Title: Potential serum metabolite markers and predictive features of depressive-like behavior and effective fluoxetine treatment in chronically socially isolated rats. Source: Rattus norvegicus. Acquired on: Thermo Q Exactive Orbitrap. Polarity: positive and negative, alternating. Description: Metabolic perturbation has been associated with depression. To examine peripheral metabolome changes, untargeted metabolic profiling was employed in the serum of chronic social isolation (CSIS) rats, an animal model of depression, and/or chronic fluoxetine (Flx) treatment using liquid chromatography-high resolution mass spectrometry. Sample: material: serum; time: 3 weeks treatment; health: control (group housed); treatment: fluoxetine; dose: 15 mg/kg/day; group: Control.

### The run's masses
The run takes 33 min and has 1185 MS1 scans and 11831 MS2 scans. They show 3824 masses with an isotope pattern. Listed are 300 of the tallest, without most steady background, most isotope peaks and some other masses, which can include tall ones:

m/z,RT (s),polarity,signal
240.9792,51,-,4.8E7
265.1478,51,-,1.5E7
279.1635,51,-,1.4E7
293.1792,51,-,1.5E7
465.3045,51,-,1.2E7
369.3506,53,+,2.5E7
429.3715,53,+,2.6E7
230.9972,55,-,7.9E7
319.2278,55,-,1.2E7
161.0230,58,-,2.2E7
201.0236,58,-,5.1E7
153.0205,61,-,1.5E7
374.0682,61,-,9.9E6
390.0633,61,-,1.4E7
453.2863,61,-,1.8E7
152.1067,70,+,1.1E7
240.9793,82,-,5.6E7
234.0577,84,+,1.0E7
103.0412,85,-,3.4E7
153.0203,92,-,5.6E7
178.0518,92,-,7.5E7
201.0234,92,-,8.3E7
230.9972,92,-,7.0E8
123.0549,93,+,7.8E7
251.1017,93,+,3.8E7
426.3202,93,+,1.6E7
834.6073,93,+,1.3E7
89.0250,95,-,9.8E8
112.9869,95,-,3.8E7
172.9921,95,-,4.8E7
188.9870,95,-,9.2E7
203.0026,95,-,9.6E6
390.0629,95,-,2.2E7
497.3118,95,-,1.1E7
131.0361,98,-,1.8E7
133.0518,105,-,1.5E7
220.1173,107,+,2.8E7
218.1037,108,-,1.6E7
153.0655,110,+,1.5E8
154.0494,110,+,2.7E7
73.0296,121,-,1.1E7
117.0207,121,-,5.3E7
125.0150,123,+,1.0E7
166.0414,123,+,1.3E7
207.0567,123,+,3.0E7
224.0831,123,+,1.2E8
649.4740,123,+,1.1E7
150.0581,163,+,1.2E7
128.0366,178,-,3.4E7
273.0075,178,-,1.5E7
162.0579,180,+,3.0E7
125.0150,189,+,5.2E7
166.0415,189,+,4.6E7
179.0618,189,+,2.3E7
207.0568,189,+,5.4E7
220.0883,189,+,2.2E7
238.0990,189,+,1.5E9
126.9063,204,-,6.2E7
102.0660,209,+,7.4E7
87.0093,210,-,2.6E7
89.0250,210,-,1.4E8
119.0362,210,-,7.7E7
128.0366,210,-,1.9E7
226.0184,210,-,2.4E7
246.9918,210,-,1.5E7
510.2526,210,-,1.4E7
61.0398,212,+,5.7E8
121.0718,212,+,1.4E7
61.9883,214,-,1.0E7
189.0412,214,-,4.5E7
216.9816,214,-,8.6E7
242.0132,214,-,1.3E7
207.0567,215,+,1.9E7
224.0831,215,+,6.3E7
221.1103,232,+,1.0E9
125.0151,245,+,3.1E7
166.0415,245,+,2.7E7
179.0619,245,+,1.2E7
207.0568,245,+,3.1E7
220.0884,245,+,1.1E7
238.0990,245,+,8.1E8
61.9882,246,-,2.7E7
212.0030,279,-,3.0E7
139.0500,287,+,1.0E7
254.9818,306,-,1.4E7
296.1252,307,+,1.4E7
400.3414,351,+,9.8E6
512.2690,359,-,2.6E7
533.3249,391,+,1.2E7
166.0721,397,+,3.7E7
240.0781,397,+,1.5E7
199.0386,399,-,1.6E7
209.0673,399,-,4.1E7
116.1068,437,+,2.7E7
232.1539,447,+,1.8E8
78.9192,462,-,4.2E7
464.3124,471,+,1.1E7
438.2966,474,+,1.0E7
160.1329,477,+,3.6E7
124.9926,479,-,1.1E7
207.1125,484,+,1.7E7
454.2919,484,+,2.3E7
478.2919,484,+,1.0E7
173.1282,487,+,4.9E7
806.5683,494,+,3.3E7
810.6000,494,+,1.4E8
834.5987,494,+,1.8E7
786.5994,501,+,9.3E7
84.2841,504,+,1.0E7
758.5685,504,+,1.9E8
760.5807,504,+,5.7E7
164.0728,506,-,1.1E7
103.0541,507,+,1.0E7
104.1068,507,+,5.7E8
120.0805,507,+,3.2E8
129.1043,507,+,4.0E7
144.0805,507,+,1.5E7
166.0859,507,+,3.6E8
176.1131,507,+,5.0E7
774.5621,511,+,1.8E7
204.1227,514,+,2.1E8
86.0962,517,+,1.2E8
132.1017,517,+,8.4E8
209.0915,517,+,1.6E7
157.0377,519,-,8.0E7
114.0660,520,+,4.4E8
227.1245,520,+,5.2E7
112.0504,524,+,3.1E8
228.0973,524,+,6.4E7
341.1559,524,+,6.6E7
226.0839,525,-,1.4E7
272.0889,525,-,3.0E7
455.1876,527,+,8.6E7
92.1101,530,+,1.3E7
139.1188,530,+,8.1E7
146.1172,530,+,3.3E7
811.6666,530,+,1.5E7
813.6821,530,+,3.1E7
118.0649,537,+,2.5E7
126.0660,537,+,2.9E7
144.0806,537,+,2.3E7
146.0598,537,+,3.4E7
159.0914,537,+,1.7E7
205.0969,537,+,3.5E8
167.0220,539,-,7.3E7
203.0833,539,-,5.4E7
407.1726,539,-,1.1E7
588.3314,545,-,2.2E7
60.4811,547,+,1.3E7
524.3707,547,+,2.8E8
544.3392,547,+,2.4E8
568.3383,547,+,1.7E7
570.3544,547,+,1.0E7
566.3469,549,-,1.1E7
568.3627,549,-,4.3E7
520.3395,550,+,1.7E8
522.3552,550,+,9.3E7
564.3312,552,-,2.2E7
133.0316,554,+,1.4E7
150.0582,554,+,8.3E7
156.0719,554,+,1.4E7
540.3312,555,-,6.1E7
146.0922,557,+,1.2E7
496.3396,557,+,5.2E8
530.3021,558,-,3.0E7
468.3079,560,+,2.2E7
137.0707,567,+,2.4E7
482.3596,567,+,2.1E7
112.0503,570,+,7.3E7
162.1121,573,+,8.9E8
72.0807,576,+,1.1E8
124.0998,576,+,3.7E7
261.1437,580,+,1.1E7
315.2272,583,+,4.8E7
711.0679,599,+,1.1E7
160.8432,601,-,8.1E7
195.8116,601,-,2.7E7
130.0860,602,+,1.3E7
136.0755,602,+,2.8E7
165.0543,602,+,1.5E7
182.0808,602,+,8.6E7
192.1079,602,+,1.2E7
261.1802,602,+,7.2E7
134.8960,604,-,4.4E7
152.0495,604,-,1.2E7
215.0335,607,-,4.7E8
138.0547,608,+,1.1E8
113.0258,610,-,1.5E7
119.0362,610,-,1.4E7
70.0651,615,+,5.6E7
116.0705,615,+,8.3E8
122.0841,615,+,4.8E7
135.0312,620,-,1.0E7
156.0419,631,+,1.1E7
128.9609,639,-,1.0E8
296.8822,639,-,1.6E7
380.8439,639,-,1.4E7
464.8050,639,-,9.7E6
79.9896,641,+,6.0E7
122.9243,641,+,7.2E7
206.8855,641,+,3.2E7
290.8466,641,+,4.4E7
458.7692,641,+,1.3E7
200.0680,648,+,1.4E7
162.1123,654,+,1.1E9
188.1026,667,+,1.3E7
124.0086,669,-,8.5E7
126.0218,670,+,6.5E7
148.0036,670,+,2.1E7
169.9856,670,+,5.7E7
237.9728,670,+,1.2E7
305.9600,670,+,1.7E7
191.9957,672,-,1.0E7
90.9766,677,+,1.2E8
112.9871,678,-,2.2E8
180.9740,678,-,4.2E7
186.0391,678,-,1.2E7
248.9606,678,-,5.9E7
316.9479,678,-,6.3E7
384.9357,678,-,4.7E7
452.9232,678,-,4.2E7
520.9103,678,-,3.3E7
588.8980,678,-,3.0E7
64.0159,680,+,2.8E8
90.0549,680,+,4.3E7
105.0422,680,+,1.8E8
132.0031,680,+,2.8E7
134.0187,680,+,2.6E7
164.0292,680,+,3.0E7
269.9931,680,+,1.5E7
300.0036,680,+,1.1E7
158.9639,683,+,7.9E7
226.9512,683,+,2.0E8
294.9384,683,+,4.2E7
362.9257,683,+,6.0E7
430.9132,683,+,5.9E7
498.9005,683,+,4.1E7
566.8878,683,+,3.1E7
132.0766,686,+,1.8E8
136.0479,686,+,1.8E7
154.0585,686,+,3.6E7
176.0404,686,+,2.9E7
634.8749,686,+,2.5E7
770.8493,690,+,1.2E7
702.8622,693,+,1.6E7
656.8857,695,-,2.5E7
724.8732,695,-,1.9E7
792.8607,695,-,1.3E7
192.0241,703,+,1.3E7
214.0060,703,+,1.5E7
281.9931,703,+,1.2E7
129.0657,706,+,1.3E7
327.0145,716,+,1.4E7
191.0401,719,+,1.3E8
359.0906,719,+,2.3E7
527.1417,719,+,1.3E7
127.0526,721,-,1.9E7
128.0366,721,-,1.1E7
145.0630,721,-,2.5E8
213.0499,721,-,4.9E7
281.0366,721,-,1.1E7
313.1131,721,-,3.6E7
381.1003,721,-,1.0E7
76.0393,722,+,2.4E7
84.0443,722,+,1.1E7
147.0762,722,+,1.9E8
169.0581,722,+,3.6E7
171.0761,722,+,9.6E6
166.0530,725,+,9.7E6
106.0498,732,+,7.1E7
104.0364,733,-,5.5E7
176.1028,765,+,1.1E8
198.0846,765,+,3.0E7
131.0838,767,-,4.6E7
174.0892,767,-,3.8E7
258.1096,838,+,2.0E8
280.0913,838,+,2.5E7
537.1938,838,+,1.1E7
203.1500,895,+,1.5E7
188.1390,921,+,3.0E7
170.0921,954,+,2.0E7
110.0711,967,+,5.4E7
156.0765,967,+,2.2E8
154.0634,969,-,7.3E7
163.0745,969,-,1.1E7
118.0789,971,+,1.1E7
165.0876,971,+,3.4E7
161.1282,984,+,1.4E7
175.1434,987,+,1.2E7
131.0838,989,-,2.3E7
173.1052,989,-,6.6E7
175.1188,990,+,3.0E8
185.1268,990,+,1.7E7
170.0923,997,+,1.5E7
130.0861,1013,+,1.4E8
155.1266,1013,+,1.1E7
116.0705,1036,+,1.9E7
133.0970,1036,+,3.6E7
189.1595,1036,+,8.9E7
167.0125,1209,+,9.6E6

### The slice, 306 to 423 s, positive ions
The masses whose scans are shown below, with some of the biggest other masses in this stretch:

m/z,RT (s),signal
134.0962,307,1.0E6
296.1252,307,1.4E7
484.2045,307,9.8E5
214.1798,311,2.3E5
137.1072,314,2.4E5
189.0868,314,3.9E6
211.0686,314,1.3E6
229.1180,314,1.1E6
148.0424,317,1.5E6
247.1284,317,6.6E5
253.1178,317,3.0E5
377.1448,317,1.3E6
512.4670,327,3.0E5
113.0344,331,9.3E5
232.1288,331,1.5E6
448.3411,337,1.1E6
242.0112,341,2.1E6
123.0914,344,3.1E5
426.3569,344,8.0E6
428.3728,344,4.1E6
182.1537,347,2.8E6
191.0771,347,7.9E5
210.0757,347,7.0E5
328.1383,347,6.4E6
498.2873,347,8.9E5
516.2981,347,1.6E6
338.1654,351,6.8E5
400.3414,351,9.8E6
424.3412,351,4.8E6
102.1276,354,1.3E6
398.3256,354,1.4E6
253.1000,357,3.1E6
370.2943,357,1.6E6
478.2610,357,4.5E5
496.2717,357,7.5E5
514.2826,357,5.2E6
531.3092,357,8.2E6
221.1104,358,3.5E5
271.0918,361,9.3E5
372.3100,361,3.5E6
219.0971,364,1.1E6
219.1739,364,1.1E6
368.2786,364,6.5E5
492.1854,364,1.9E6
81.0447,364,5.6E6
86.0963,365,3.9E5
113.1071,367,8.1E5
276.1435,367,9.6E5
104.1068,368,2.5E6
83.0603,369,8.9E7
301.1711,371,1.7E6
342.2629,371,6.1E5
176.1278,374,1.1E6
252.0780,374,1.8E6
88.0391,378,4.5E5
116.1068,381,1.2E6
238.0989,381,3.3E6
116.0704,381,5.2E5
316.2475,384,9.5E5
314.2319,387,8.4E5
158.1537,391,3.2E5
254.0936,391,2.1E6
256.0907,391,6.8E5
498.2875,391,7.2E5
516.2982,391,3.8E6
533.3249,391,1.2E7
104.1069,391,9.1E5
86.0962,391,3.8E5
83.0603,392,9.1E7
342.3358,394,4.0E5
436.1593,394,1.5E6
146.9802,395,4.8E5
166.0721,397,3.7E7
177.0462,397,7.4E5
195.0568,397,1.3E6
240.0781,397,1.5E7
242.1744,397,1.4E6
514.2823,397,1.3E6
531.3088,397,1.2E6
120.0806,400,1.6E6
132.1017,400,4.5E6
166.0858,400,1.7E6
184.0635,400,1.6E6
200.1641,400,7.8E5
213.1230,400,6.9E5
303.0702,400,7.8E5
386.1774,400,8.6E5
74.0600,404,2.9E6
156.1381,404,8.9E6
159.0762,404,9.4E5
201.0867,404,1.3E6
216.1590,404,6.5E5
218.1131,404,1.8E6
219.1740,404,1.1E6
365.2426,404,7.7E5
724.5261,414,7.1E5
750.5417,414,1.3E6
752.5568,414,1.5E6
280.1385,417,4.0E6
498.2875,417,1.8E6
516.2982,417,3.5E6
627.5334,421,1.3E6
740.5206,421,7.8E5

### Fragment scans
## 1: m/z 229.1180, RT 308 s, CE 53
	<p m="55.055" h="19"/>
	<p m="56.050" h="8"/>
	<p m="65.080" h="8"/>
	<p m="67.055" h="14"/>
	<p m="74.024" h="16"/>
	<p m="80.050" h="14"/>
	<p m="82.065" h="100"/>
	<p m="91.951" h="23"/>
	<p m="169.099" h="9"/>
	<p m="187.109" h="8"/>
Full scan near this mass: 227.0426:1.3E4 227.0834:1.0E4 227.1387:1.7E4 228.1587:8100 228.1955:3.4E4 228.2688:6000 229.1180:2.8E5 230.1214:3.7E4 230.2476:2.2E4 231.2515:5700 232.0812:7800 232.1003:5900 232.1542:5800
Composition C10H17N2O4+; not identified further. (p = 1.00).
Peak formulas, by exact mass: 55.055 C4H7+ | 56.050 C3H6N+ | 67.055 C5H7+ | 74.024 C2H4NO2+ | 80.050 C5H6N+ | 82.065 C5H8N+ | 169.099 C8H13N2O2+ | 187.109 C8H15N2O3+

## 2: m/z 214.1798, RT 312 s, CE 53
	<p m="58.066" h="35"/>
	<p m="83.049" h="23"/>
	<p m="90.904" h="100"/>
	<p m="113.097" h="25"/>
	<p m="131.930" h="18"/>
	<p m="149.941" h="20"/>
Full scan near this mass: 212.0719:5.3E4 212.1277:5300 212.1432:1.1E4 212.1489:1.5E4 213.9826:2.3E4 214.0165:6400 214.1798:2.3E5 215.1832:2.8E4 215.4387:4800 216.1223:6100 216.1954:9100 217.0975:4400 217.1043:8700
Tentative composition C12H24NO2+. Some main peaks are unassigned, so the spectrum may be mixed.

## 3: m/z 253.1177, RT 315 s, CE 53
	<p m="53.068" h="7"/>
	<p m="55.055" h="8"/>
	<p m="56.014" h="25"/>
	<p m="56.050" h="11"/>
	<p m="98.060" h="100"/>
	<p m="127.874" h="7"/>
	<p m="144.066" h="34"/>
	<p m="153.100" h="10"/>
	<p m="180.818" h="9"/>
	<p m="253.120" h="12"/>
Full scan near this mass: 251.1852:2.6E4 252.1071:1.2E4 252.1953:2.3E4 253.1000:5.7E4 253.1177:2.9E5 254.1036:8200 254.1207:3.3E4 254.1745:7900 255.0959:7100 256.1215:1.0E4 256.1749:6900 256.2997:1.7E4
Tentative composition C12H17N2O4+. (p = 0.65).
Peak formulas, by exact mass: 55.055 C4H7+ | 56.014 C2H2NO+ | 56.050 C3H6N+ | 98.060 C5H8NO+ | 144.066 C6H10NO3+ | 253.120 C12H17N2O4+ (precursor)

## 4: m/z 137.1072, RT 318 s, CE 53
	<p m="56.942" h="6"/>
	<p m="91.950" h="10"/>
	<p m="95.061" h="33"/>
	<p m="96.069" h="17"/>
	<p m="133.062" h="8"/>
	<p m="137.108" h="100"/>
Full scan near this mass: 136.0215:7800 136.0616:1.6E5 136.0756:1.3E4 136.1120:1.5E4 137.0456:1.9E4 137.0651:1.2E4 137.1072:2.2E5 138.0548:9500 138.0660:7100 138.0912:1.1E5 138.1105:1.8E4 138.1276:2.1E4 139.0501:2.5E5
Composition C8H13N2+; not identified further. (p = 0.97).
Peak formulas, by exact mass: 95.061 C5H7N2+ | 137.108 C8H13N2+ (precursor)
Structure candidates, most likely first: 3-methyl-1-propan-2-ylpyrazin-1-ium, Cc1c[n+](C(C)C)ccn1 as [M]+ (0.07) | 2-(cyclopropylmethyl)-1-methylimidazole, Cn1ccnc1CC1CC1 as [M+H]+ (0.05) | other (0.88)

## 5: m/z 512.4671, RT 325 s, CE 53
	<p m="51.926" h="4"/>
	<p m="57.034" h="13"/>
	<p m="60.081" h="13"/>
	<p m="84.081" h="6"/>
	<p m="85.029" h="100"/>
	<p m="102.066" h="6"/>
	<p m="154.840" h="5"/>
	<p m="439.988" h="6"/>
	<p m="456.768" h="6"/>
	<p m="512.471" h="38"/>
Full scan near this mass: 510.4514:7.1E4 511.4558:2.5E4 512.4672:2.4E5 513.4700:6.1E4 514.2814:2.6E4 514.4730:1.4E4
Composition C31H62NO4+; not identified further. (p = 1.00).
Peak formulas, by exact mass: 57.034 C3H5O+ | 60.081 C3H10N+ | 84.081 C5H10N+ | 85.029 C4H5O2+ | 512.471 C31H62NO4+ (precursor)

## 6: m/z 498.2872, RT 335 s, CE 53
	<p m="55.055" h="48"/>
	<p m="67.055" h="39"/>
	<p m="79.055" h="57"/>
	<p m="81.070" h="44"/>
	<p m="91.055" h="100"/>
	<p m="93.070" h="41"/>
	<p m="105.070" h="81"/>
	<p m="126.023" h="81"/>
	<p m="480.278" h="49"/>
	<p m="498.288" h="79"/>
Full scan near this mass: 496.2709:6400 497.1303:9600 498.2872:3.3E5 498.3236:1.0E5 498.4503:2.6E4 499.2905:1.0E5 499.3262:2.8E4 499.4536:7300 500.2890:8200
Composition C26H44NO6S+; not identified further. (p = 1.00).
Peak formulas, by exact mass: 55.055 C4H7+ | 67.055 C5H7+ | 79.055 C6H7+ | 81.070 C6H9+ | 91.055 C7H7+ | 93.070 C7H9+ | 105.070 C8H9+ | 126.023 C2H8NO3S+ | 480.278 C26H42NO5S+ | 498.288 C26H44NO6S+ (precursor)

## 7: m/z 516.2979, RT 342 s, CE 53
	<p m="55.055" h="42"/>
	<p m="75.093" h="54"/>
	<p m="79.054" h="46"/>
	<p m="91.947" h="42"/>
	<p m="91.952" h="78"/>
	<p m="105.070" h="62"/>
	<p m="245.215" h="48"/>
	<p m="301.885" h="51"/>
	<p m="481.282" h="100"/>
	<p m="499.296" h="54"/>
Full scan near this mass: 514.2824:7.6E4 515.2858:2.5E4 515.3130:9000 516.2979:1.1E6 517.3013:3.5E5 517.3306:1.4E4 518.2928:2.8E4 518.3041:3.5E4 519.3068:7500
Tentative composition C26H46NO7S+. This ion alone may not settle the call.

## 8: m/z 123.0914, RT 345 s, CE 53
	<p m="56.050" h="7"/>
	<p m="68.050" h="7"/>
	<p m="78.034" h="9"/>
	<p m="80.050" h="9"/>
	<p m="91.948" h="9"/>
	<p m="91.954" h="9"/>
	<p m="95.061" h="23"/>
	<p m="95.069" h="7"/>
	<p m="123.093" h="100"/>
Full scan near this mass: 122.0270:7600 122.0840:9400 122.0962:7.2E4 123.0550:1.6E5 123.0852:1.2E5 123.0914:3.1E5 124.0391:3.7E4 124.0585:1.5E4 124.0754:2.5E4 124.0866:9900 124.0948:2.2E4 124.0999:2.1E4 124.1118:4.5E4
C7H11N2+; most likely C7H10N2 as [M+H]+. No structure assigned. (p = 0.96).
Peak formulas, by exact mass: 56.050 C3H6N+ | 68.050 C4H6N+ | 78.034 C5H4N+ | 80.050 C5H6N+ | 95.061 C5H7N2+ | 123.093 C7H11N2+ (precursor)

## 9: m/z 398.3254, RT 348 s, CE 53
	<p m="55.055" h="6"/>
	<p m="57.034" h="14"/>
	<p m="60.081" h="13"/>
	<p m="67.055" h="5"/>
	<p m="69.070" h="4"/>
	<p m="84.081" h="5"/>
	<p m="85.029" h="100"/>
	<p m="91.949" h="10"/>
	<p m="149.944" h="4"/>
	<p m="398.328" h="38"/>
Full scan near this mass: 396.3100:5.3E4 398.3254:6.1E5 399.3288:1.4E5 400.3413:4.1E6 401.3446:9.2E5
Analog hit: CAR 16:0 | [M]+ | delta -2.0157 | -H2. 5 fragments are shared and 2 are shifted. Ion formula C23H44NO4+. Suggests two fewer hydrogens (one more ring or double bond). The link is tentative.
Peak formulas, by exact mass: 55.055 C4H7+ | 57.034 C3H5O+ | 60.081 C3H10N+ | 69.070 C5H9+ | 84.081 C5H10N+ | 85.029 C4H5O2+ | 398.328 C23H44NO4+ (precursor)

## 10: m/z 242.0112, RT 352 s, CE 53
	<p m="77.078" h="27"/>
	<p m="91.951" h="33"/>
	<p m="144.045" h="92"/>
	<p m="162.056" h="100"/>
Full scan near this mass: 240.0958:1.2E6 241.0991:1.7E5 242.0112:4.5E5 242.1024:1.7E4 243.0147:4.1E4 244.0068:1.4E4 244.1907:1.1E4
Tentative composition C9H8NO5S+. (p = 0.88).
Peak formulas, by exact mass: 144.045 C9H6NO+ | 162.056 C9H8NO2+

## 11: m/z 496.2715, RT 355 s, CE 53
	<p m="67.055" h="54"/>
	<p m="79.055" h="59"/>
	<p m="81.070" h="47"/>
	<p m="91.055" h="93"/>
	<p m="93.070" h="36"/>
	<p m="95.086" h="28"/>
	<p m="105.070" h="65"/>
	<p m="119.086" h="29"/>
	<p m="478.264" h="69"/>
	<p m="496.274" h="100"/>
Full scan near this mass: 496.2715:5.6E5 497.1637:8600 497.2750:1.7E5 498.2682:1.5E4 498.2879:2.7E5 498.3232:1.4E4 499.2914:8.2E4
The ion is best explained as C26H42NO6S+.
Peak formulas, by exact mass: 67.055 C5H7+ | 79.055 C6H7+ | 81.070 C6H9+ | 91.055 C7H7+ | 93.070 C7H9+ | 95.086 C7H11+ | 105.070 C8H9+ | 119.086 C9H11+ | 478.264 C26H40NO5S+ | 496.274 C26H42NO6S+ (precursor)

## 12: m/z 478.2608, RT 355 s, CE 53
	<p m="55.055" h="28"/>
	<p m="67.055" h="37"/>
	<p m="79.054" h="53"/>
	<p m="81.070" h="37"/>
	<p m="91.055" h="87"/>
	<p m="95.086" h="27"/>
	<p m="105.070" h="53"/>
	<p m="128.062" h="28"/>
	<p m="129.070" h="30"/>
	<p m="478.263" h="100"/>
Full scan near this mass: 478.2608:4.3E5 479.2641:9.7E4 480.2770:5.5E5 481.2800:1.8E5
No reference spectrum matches. Ranked ion formulas (unconfirmed): C26H40NO5S+, score 0.83. Under C26H40NO5S+: fragment formulas: 129.070 C10H9+, 105.070 C8H9+, 95.086 C7H11+, 91.055 C7H7+, 81.070 C6H9+, 79.054 C6H7+, 67.055 C5H7+, 55.055 C4H7+.

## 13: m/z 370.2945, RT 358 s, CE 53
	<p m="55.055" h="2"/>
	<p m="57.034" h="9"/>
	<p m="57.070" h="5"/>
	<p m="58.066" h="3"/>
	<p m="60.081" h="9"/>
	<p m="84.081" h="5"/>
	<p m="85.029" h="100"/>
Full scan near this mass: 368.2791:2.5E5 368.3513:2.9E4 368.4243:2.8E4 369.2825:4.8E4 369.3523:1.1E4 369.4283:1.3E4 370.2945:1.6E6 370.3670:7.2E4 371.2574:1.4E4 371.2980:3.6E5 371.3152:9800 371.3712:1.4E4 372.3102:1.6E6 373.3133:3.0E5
Composition C21H40NO4+; not identified further. (p = 1.00). Class: Fatty Acyls.
Peak formulas, by exact mass: 57.034 C3H5O+ | 57.070 C4H9+ | 60.081 C3H10N+ | 84.081 C5H10N+ | 85.029 C4H5O2+

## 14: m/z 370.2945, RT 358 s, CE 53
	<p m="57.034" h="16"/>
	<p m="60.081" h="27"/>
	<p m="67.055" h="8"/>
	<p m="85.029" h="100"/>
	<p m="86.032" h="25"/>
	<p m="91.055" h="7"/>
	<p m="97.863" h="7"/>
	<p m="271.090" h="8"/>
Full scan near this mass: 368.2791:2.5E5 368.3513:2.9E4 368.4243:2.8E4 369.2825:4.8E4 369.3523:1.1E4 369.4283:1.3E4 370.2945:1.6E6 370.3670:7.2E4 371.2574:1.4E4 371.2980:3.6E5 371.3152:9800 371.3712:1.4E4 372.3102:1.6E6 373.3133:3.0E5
Composition C21H40NO4+; not identified further. (p = 1.00).
Peak formulas, by exact mass: 57.034 C3H5O+ | 60.081 C3H10N+ | 67.055 C5H7+ | 85.029 C4H5O2+ | 91.055 C7H7+

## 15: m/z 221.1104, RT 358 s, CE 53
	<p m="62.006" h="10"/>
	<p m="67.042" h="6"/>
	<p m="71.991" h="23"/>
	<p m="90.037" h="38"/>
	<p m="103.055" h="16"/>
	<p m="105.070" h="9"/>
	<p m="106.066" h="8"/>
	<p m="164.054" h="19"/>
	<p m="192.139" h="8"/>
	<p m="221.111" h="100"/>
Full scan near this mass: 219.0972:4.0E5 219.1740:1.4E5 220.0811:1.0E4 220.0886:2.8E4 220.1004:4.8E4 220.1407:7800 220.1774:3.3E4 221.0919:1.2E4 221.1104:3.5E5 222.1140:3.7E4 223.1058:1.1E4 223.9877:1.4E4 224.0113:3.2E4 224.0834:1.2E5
Tentative: Xylazine (C12H16N2S, [M+H]+), Cc1cccc(C)c1NC1=NCCCS1, or a close isomer.
Peak formulas, by exact mass: 62.006 CH4NS+ | 71.991 C2H2NS+ | 90.037 C3H8NS+ | 103.055 C8H7+ | 105.070 C8H9+ | 106.066 C7H8N+ | 164.054 C9H10NS+ | 221.111 C12H17N2S+ (precursor)

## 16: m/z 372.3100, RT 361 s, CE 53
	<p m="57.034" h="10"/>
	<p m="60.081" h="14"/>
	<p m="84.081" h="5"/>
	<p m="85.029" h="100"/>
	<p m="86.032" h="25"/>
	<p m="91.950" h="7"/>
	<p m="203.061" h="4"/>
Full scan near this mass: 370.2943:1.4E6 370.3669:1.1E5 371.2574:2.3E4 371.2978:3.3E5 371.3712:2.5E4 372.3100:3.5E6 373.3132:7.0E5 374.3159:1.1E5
Composition C21H42NO4+; not identified further. (p = 1.00).
Peak formulas, by exact mass: 57.034 C3H5O+ | 60.081 C3H10N+ | 84.081 C5H10N+ | 85.029 C4H5O2+

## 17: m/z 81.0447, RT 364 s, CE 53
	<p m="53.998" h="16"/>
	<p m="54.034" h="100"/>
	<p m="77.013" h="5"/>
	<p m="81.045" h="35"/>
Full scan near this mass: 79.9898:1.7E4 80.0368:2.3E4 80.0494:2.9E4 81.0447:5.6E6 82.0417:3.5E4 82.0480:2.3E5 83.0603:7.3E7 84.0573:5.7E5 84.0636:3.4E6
Composition C4H5N2+; not identified further. (p = 0.99).
Peak formulas, by exact mass: 54.034 C3H4N+ | 81.045 C4H5N2+ (precursor)
Structure candidates for C4H4N2 [M+H]+, most likely first: Pyrimidine, c1cncnc1 (0.08) | Pyrazine, c1cnccn1 (0.08) | other (0.84)

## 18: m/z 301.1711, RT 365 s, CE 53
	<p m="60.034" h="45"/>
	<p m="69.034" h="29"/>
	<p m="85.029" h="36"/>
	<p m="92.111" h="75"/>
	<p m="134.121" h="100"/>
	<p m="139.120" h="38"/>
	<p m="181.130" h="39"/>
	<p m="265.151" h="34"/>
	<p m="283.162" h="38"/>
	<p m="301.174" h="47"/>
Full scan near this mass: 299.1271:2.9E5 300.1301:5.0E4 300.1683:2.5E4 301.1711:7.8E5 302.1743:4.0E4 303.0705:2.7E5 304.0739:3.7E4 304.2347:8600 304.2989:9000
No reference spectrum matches. No formula scored well. Neutral losses: H2O to 283.162, 2 H2O to 265.151, C6H10O5 to 139.120.

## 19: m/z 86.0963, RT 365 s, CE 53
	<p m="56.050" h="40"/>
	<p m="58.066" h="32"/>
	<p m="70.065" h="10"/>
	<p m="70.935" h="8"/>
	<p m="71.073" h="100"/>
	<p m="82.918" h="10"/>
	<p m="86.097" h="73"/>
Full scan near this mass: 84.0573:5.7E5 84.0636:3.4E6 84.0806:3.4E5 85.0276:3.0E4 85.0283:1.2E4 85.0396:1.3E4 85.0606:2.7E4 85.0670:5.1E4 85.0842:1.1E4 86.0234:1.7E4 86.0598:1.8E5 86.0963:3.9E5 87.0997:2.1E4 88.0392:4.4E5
Composition C5H12N+; not identified further. (p = 1.00). Class: Organonitrogen compounds.
Peak formulas, by exact mass: 56.050 C3H6N+ | 58.066 C3H8N+ | 70.065 C4H8N+ | 86.097 C5H12N+ (precursor)

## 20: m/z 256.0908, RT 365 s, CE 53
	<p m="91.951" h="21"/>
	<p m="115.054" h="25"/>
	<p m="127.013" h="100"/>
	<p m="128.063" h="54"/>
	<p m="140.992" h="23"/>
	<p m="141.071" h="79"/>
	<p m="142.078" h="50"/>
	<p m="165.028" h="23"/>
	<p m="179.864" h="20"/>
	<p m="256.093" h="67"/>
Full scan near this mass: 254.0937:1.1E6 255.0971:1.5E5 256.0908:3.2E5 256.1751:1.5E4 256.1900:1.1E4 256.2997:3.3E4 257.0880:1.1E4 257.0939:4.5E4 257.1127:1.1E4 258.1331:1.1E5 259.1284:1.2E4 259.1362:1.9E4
Tentative composition C13H17ClNO2+. What was isolated is the M+2 isotope of that ion.

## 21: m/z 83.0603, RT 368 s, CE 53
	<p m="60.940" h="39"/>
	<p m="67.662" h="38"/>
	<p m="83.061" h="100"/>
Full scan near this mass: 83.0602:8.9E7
Composition C4H7N2+; not identified further. A better scan would help confirm this.

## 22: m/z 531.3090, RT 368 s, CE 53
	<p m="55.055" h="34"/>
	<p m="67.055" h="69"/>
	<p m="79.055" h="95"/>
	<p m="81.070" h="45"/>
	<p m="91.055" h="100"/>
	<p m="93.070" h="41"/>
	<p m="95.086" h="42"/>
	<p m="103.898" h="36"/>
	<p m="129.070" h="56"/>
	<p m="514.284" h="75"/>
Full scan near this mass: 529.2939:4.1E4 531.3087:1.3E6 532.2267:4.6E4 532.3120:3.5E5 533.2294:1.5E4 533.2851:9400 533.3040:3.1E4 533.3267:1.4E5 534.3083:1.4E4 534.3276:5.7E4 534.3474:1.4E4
Formula only (level 4): C26H43NO7S, [M+NH4]+.
Peak formulas, by exact mass: 55.055 C4H7+ | 67.055 C5H7+ | 79.055 C6H7+ | 81.070 C6H9+ | 91.055 C7H7+ | 93.070 C7H9+ | 95.086 C7H11+ | 129.070 C10H9+ | 514.284 C26H44NO7S+

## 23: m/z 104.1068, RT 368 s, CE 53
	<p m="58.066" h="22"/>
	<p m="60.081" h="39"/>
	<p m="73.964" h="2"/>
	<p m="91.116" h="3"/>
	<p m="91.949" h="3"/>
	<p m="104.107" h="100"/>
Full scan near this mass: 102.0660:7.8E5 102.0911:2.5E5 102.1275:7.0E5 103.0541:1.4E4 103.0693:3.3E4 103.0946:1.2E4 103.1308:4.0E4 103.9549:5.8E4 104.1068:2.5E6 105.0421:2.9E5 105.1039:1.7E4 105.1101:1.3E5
Composition C5H14NO+; not identified further. (p = 1.00). Class: Organonitrogen compounds.
Peak formulas, by exact mass: 58.066 C3H8N+ | 60.081 C3H10N+ | 104.107 C5H14NO+ (precursor)

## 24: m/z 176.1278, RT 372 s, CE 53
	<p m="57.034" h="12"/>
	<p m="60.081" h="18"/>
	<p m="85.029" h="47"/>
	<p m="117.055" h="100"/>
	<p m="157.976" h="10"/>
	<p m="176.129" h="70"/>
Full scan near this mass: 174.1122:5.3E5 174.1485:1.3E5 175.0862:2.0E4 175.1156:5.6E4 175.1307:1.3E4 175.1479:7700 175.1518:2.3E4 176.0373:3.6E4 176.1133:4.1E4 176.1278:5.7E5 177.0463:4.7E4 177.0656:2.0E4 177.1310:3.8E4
C8H18NO3+; most likely C8H17NO3 as [M+H]+. No structure assigned. (p = 0.81).
Peak formulas, by exact mass: 57.034 C3H5O+ | 60.081 C3H10N+ | 85.029 C4H5O2+ | 117.055 C5H9O3+ | 176.129 C8H18NO3+ (precursor)

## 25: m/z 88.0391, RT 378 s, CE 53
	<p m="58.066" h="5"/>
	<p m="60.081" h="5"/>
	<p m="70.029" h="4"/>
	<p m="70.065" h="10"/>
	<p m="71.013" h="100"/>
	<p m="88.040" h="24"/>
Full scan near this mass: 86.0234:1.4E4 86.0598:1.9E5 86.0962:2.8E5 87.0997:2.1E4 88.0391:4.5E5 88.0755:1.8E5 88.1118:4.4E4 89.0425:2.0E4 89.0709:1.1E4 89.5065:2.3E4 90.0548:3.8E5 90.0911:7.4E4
Composition C3H6NO2+; not identified further. (p = 1.00).
Peak formulas, by exact mass: 71.013 C3H3O2+ | 88.040 C3H6NO2+ (precursor)

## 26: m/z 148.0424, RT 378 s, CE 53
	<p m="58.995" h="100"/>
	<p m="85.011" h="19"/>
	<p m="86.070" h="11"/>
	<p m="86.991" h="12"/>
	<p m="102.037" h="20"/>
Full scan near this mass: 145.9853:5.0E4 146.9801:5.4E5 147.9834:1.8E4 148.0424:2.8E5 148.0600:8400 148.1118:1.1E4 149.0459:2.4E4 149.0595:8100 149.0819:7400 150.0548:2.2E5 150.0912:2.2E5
Composition C5H10NO2S+; not identified further. (p = 1.00). Class: Carboxylic acids and derivatives.
Peak formulas, by exact mass: 58.995 C2H3S+ | 85.011 C4H5S+ | 86.991 C3H3OS+ | 102.037 C4H8NS+

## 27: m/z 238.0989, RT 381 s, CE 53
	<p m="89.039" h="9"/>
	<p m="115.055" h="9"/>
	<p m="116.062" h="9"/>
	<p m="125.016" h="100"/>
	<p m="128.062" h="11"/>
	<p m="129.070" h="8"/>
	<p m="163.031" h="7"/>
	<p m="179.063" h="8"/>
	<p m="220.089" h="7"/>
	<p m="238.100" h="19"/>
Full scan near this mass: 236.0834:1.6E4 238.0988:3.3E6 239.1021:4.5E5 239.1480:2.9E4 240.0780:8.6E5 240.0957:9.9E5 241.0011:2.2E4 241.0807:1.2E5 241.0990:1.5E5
[M+H]+ of Ketamine (C13H16ClNO); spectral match. CNC1(c2ccccc2Cl)CCCCC1=O.
Peak formulas, by exact mass: 89.039 C7H5+ | 115.055 C9H7+ | 125.016 C7H6Cl+ chlorobenzyl | 128.062 C10H8+• | 129.070 C10H9+ | 163.031 C10H8Cl+ | 238.100 C13H17ClNO+ (precursor)

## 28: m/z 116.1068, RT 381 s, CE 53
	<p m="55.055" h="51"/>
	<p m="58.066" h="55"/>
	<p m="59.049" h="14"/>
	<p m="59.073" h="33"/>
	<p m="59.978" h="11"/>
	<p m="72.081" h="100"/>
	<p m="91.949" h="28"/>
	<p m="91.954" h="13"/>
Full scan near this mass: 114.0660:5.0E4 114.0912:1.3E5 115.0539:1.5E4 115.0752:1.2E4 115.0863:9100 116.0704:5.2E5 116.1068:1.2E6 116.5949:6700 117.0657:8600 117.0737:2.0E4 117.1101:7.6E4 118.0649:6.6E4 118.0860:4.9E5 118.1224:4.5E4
Composition C6H14NO+; not identified further. (p = 1.00).
Peak formulas, by exact mass: 55.055 C4H7+ | 58.066 C3H8N+ | 59.049 C3H7O+ | 72.081 C4H10N+

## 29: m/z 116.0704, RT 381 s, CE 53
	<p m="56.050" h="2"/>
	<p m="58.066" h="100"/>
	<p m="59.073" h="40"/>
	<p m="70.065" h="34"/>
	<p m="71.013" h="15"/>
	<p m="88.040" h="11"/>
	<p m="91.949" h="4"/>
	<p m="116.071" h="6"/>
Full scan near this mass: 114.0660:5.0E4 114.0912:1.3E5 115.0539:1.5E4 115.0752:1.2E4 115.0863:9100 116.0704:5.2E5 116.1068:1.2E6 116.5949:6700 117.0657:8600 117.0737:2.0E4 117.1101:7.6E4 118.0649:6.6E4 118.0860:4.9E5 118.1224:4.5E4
C5H10NO2+; most likely C5H9NO2 as [M+H]+. No structure assigned. (p = 0.95).
Peak formulas, by exact mass: 58.066 C3H8N+ | 70.065 C4H8N+ | 71.013 C3H3O2+ | 88.040 C3H6NO2+ | 116.071 C5H10NO2+ (precursor)

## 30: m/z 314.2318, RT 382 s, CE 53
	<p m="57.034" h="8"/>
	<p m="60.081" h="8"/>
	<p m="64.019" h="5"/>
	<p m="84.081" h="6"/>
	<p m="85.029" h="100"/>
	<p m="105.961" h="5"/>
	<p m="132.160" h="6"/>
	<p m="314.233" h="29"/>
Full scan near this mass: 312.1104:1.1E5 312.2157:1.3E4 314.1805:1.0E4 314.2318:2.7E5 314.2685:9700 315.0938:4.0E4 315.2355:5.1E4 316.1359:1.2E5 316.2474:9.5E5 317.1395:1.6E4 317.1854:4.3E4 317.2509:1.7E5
Composition C17H32NO4+; not identified further. (p = 1.00).
Peak formulas, by exact mass: 57.034 C3H5O+ | 60.081 C3H10N+ | 64.019 C4H2N+ | 84.081 C5H10N+ | 85.029 C4H5O2+ | 314.233 C17H32NO4+ (precursor)

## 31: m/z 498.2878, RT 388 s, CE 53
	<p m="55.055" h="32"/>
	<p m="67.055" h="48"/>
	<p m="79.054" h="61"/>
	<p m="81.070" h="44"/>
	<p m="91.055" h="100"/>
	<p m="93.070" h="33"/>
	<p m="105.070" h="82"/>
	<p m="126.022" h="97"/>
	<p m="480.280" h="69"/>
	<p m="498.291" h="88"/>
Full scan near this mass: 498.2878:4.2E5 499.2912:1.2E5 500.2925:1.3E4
Composition C26H44NO6S+; not identified further. (p = 1.00).
Peak formulas, by exact mass: 55.055 C4H7+ | 67.055 C5H7+ | 79.054 C6H7+ | 81.070 C6H9+ | 91.055 C7H7+ | 93.070 C7H9+ | 105.070 C8H9+ | 126.022 C2H8NO3S+ | 480.280 C26H42NO5S+ | 498.291 C26H44NO6S+ (precursor)

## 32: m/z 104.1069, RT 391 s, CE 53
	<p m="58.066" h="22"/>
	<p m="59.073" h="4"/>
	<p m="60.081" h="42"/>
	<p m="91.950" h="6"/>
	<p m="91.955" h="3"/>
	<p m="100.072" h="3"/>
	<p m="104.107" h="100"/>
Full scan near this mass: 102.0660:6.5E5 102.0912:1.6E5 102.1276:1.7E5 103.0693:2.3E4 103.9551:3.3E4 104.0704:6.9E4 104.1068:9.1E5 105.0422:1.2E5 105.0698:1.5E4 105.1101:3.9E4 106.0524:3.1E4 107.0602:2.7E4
Tentatively Choline, C[N+](C)(C)CCO or a related isomer (C5H14NO, [M]+). (p = 0.61).
Peak formulas, by exact mass: 58.066 C3H8N+ | 60.081 C3H10N+ | 104.107 C5H14NO+ (precursor)
Structure candidates for C5H14NO [M]+, most likely first: Choline, C[N+](C)(C)CCO (0.46) | other (0.54)

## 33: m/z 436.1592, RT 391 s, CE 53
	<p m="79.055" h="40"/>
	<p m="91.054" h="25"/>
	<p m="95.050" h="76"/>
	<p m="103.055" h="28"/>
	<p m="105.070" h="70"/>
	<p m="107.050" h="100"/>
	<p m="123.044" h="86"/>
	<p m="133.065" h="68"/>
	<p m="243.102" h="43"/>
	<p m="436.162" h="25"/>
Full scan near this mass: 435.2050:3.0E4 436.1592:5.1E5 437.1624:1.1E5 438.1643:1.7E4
C21H26NO9+; most likely C21H22O9 as [M+NH4]+. No structure assigned. (p = 0.97).
Peak formulas, by exact mass: 79.055 C6H7+ | 91.054 C7H7+ | 95.050 C6H7O+ | 103.055 C8H7+ | 105.070 C8H9+ | 107.050 C7H7O+ | 123.044 C7H7O2+ | 133.065 C9H9O+ | 243.102 C15H15O3+ | 436.162 C21H26NO9+ (precursor)
Structure candidates for C21H22O9 [M+NH4]+, most likely first: Equol 7-O-glucuronide, O=C(O)C1OC(Oc2ccc3c(c2)OCC(c2ccc(O)cc2)C3)C(O)C(O)C1O (0.33) | Equol 4'-O-glucuronide, O=C(O)C1OC(Oc2ccc(C3COc4cc(O)ccc4C3)cc2)C(O)C(O)C1O (0.06) | other (0.61)

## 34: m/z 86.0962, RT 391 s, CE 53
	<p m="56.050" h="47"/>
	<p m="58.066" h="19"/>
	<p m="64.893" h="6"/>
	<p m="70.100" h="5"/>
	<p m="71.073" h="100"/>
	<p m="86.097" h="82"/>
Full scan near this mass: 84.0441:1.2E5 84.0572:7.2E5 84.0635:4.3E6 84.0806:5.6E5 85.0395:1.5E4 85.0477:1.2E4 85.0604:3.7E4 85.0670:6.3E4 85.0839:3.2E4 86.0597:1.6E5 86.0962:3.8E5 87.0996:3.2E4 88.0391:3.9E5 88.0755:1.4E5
Composition C5H12N+; not identified further. Possibly formed in the source. (p = 1.00).
Peak formulas, by exact mass: 56.050 C3H6N+ | 58.066 C3H8N+ | 86.097 C5H12N+ (precursor)

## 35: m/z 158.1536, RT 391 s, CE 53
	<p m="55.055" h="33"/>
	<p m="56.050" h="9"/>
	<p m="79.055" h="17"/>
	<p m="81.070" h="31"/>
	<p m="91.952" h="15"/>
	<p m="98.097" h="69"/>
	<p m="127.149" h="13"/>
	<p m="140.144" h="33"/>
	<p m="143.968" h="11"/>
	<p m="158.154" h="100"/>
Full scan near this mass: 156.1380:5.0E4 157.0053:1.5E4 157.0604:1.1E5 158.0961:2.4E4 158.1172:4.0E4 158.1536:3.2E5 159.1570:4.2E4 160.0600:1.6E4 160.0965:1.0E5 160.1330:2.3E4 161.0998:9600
[M+H]+ of C9H19NO; best candidate, uncertain: Pinidinol, CC(O)CC1CCCC(C)N1. (p = 0.65).
Peak formulas, by exact mass: 55.055 C4H7+ | 56.050 C3H6N+ | 79.055 C6H7+ | 81.070 C6H9+ | 98.097 C6H12N+ | 140.144 C9H18N+ | 158.154 C9H20NO+ (precursor)
Structure candidates for C9H19NO [M+H]+, most likely first: Pinidinol, CC(O)CC1CCCC(C)N1 (0.65) | 1-(azepan-2-yl)propan-2-ol, CC(O)CC1CCCCCN1 (0.04) | 1-[(2R,6R)-6-methylpiperidin-2-yl]propan-1-ol, CCC(O)C1CCCC(C)N1 (0.04) | other (0.27)

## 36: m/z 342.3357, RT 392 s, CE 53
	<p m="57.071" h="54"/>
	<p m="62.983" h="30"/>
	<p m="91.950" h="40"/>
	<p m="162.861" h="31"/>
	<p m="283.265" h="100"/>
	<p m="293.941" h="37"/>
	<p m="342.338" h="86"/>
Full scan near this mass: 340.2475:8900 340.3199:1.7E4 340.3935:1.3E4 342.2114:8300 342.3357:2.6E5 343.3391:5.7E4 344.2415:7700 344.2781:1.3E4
Composition C21H44NO2+; not identified further. A better scan would help confirm this.

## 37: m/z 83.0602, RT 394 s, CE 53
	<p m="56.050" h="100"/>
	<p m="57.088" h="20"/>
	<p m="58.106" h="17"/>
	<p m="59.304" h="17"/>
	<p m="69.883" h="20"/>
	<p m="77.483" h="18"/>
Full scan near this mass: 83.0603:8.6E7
C4H7N2+; most likely C4H6N2 as [M+H]+. No structure assigned. (p = 0.77).
Peak formulas, by exact mass: 56.050 C3H6N+
Structure candidates for C4H6N2 [M+H]+, most likely first: Fomepizole, Cc1cn[nH]c1 (0.41) | 1-Methylimidazole, Cn1ccnc1 (0.12) | 4-methylimidazole, Cc1cnc[nH]1 (0.05) | other (0.42)

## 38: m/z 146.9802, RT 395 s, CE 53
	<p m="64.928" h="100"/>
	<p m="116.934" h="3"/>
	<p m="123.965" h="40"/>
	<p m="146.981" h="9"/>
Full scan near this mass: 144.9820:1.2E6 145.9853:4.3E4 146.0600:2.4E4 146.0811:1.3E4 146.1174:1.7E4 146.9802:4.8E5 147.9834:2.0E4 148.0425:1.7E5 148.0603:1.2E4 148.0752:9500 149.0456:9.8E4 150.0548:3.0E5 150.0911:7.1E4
Reads as inorganic or metal-containing ion. A better scan would help confirm this. (p = 0.78)

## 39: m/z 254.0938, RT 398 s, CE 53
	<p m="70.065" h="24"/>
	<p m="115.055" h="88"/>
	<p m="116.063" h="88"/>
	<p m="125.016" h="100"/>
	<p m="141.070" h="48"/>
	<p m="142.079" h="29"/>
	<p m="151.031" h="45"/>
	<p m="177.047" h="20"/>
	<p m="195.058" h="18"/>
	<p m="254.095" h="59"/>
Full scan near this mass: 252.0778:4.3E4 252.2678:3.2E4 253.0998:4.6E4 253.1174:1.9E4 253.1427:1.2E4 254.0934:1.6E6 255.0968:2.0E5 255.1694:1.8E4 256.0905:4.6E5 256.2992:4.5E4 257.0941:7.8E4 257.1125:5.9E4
C13H17ClNO2+; most likely C13H16ClNO2 as [M+H]+. No structure assigned. (p = 0.95).
Peak formulas, by exact mass: 70.065 C4H8N+ | 115.055 C9H7+ | 116.063 C9H8+• | 125.016 C7H6Cl+ | 141.070 C11H9+ | 142.079 C11H10+• | 151.031 C9H8Cl+ | 177.047 C11H10Cl+ | 195.058 C11H12ClO+ | 254.095 C13H17ClNO2+ (precursor)
Structure candidates for C13H16ClNO2 [M+H]+, most likely first: Cyclohexanone, 2-(2-chlorophenyl)-6-hydroxy-2-(methylamino), CNC1(c2ccccc2Cl)CCCC(O)C1=O (0.48) | CNC1(c2ccccc2Cl)CCC(O)CC1=O (0.06) | other (0.46)

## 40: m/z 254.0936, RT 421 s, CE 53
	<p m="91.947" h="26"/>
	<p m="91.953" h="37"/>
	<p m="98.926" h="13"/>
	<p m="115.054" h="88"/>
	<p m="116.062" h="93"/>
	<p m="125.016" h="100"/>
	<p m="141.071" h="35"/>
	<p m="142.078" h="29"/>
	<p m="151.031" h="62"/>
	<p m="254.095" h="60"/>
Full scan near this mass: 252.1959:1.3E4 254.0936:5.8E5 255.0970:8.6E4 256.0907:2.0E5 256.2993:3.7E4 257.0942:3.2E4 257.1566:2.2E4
Composition C13H17ClNO2+; not identified further. (p = 0.97).
Peak formulas, by exact mass: 115.054 C9H7+ | 116.062 C9H8+• | 125.016 C7H6Cl+ | 141.071 C11H9+ | 142.078 C11H10+• | 151.031 C9H8Cl+ | 254.095 C13H17ClNO2+ (precursor)

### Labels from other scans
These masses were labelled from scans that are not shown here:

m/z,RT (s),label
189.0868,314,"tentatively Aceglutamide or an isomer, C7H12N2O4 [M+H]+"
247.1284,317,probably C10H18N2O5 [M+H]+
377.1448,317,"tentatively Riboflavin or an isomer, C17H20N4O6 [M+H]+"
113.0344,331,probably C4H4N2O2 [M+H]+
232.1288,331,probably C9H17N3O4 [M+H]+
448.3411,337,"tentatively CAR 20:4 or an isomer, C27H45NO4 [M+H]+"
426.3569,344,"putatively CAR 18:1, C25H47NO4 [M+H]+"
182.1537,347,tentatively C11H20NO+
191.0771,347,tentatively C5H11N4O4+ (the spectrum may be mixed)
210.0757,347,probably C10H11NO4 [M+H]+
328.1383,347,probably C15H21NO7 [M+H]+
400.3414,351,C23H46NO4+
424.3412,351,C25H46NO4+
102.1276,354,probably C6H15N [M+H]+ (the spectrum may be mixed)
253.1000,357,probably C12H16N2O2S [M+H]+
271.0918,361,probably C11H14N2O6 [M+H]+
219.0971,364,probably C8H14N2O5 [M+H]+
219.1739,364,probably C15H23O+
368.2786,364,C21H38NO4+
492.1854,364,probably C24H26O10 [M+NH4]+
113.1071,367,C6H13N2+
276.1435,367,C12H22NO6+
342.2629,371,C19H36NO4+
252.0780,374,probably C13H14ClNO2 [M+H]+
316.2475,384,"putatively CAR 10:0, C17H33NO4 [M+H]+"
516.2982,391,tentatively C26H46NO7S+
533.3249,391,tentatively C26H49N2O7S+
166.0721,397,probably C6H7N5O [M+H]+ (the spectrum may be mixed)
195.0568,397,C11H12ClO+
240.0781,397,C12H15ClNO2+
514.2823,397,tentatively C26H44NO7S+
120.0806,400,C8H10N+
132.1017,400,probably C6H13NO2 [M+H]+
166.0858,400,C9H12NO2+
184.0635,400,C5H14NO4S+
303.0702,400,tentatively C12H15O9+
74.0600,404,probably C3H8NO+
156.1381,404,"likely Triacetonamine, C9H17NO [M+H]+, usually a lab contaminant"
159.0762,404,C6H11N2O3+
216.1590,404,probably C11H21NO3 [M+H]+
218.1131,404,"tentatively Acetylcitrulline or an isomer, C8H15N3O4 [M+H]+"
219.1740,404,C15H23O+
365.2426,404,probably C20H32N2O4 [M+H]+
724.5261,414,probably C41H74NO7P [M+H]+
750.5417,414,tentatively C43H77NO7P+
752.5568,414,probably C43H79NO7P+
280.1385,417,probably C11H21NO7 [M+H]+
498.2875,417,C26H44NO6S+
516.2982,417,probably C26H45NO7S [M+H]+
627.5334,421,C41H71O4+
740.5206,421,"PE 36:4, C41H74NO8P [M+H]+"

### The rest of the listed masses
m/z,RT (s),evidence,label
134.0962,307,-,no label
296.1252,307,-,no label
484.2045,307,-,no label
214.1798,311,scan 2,tentatively C12H24NO2+ (the spectrum may be mixed)
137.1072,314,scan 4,C8H13N2+
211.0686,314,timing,probably [M+Na]+ of the molecule that gives 189.0868 (tentatively Aceglutamide or an isomer)
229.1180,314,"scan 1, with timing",probably [M+H-H2O]+ of the molecule that gives 247.1284 (C10H18N2O5)
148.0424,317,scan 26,C5H10NO2S+
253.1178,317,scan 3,tentatively C12H17N2O4+
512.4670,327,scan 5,C31H62NO4+
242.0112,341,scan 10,tentatively C9H8NO5S+
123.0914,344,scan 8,probably C7H10N2 [M+H]+
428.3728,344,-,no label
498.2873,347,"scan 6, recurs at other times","C26H44NO6S+ (perhaps background, or a peak's tail)"
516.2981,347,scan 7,tentatively C26H46NO7S+
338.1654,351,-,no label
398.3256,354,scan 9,C23H44NO4+
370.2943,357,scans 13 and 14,C21H40NO4+
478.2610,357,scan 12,no label
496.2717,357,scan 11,C26H42NO6S+
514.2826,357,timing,probably [M+H]+ of the molecule that gives 531.3092 (C26H43NO7S)
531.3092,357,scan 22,probably C26H43NO7S [M+NH4]+
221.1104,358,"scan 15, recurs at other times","tentatively Xylazine or an isomer, C12H16N2S [M+H]+ (perhaps background, or a peak's tail)"
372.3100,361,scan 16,C21H42NO4+
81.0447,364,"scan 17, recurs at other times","C4H5N2+ (perhaps background, or a peak's tail)"
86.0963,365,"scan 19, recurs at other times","C5H12N+ (perhaps background, or a peak's tail)"
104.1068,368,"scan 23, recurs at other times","C5H14NO+ (perhaps background, or a peak's tail)"
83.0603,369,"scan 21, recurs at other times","probably C4H7N2+ (perhaps background, or a peak's tail)"
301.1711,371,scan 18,no label
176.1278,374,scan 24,probably C8H17NO3 [M+H]+
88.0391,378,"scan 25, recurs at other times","C3H6NO2+ (perhaps background, or a peak's tail)"
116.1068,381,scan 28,C6H14NO+
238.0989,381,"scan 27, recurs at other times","putatively Ketamine, C13H16ClNO [M+H]+ (perhaps background, or a peak's tail)"
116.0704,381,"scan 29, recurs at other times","probably C5H9NO2 [M+H]+ (perhaps background, or a peak's tail)"
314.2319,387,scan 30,C17H32NO4+
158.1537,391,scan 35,"tentatively Pinidinol, C9H19NO [M+H]+"
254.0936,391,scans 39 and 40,probably C13H16ClNO2 [M+H]+
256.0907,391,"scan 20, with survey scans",probably an isotope peak of 254.0936
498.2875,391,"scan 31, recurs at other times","C26H44NO6S+ (perhaps background, or a peak's tail)"
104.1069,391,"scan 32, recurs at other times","tentatively Choline or an isomer, C5H14NO [M]+ (perhaps background, or a peak's tail)"
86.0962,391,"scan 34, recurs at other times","C5H12N+ (perhaps background, or a peak's tail)"
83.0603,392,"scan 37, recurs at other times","probably C4H6N2 [M+H]+ (perhaps background, or a peak's tail)"
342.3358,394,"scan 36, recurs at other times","probably C21H44NO2+ (perhaps background, or a peak's tail)"
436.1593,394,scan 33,probably C21H22O9 [M+NH4]+
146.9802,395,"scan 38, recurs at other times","probably an inorganic or metal-containing ion (perhaps background, or a peak's tail)"
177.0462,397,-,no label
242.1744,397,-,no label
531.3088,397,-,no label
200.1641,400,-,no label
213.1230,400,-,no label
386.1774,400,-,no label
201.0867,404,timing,probably [M+H-NH3]+ of the molecule that gives 218.1131 (tentatively Acetylcitrulline or an isomer)

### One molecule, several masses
- At 314 s, 2 masses probably come from one molecule, tentatively Aceglutamide or an isomer (C7H12N2O4): 189.0868 [M+H]+ and 211.0686 [M+Na]+.
- At 317 s, 2 masses probably come from one molecule, C10H18N2O5: 247.1284 [M+H]+ and 229.1180 [M+H-H2O]+.
- At 357 s, 2 masses probably come from one molecule, C26H43NO7S: 531.3092 [M+NH4]+ and 514.2826 [M+H]+.
- At 404 s, 2 masses probably come from one molecule, tentatively Acetylcitrulline or an isomer (C8H15N3O4): 218.1131 [M+H]+ and 201.0867 [M+H-NH3]+.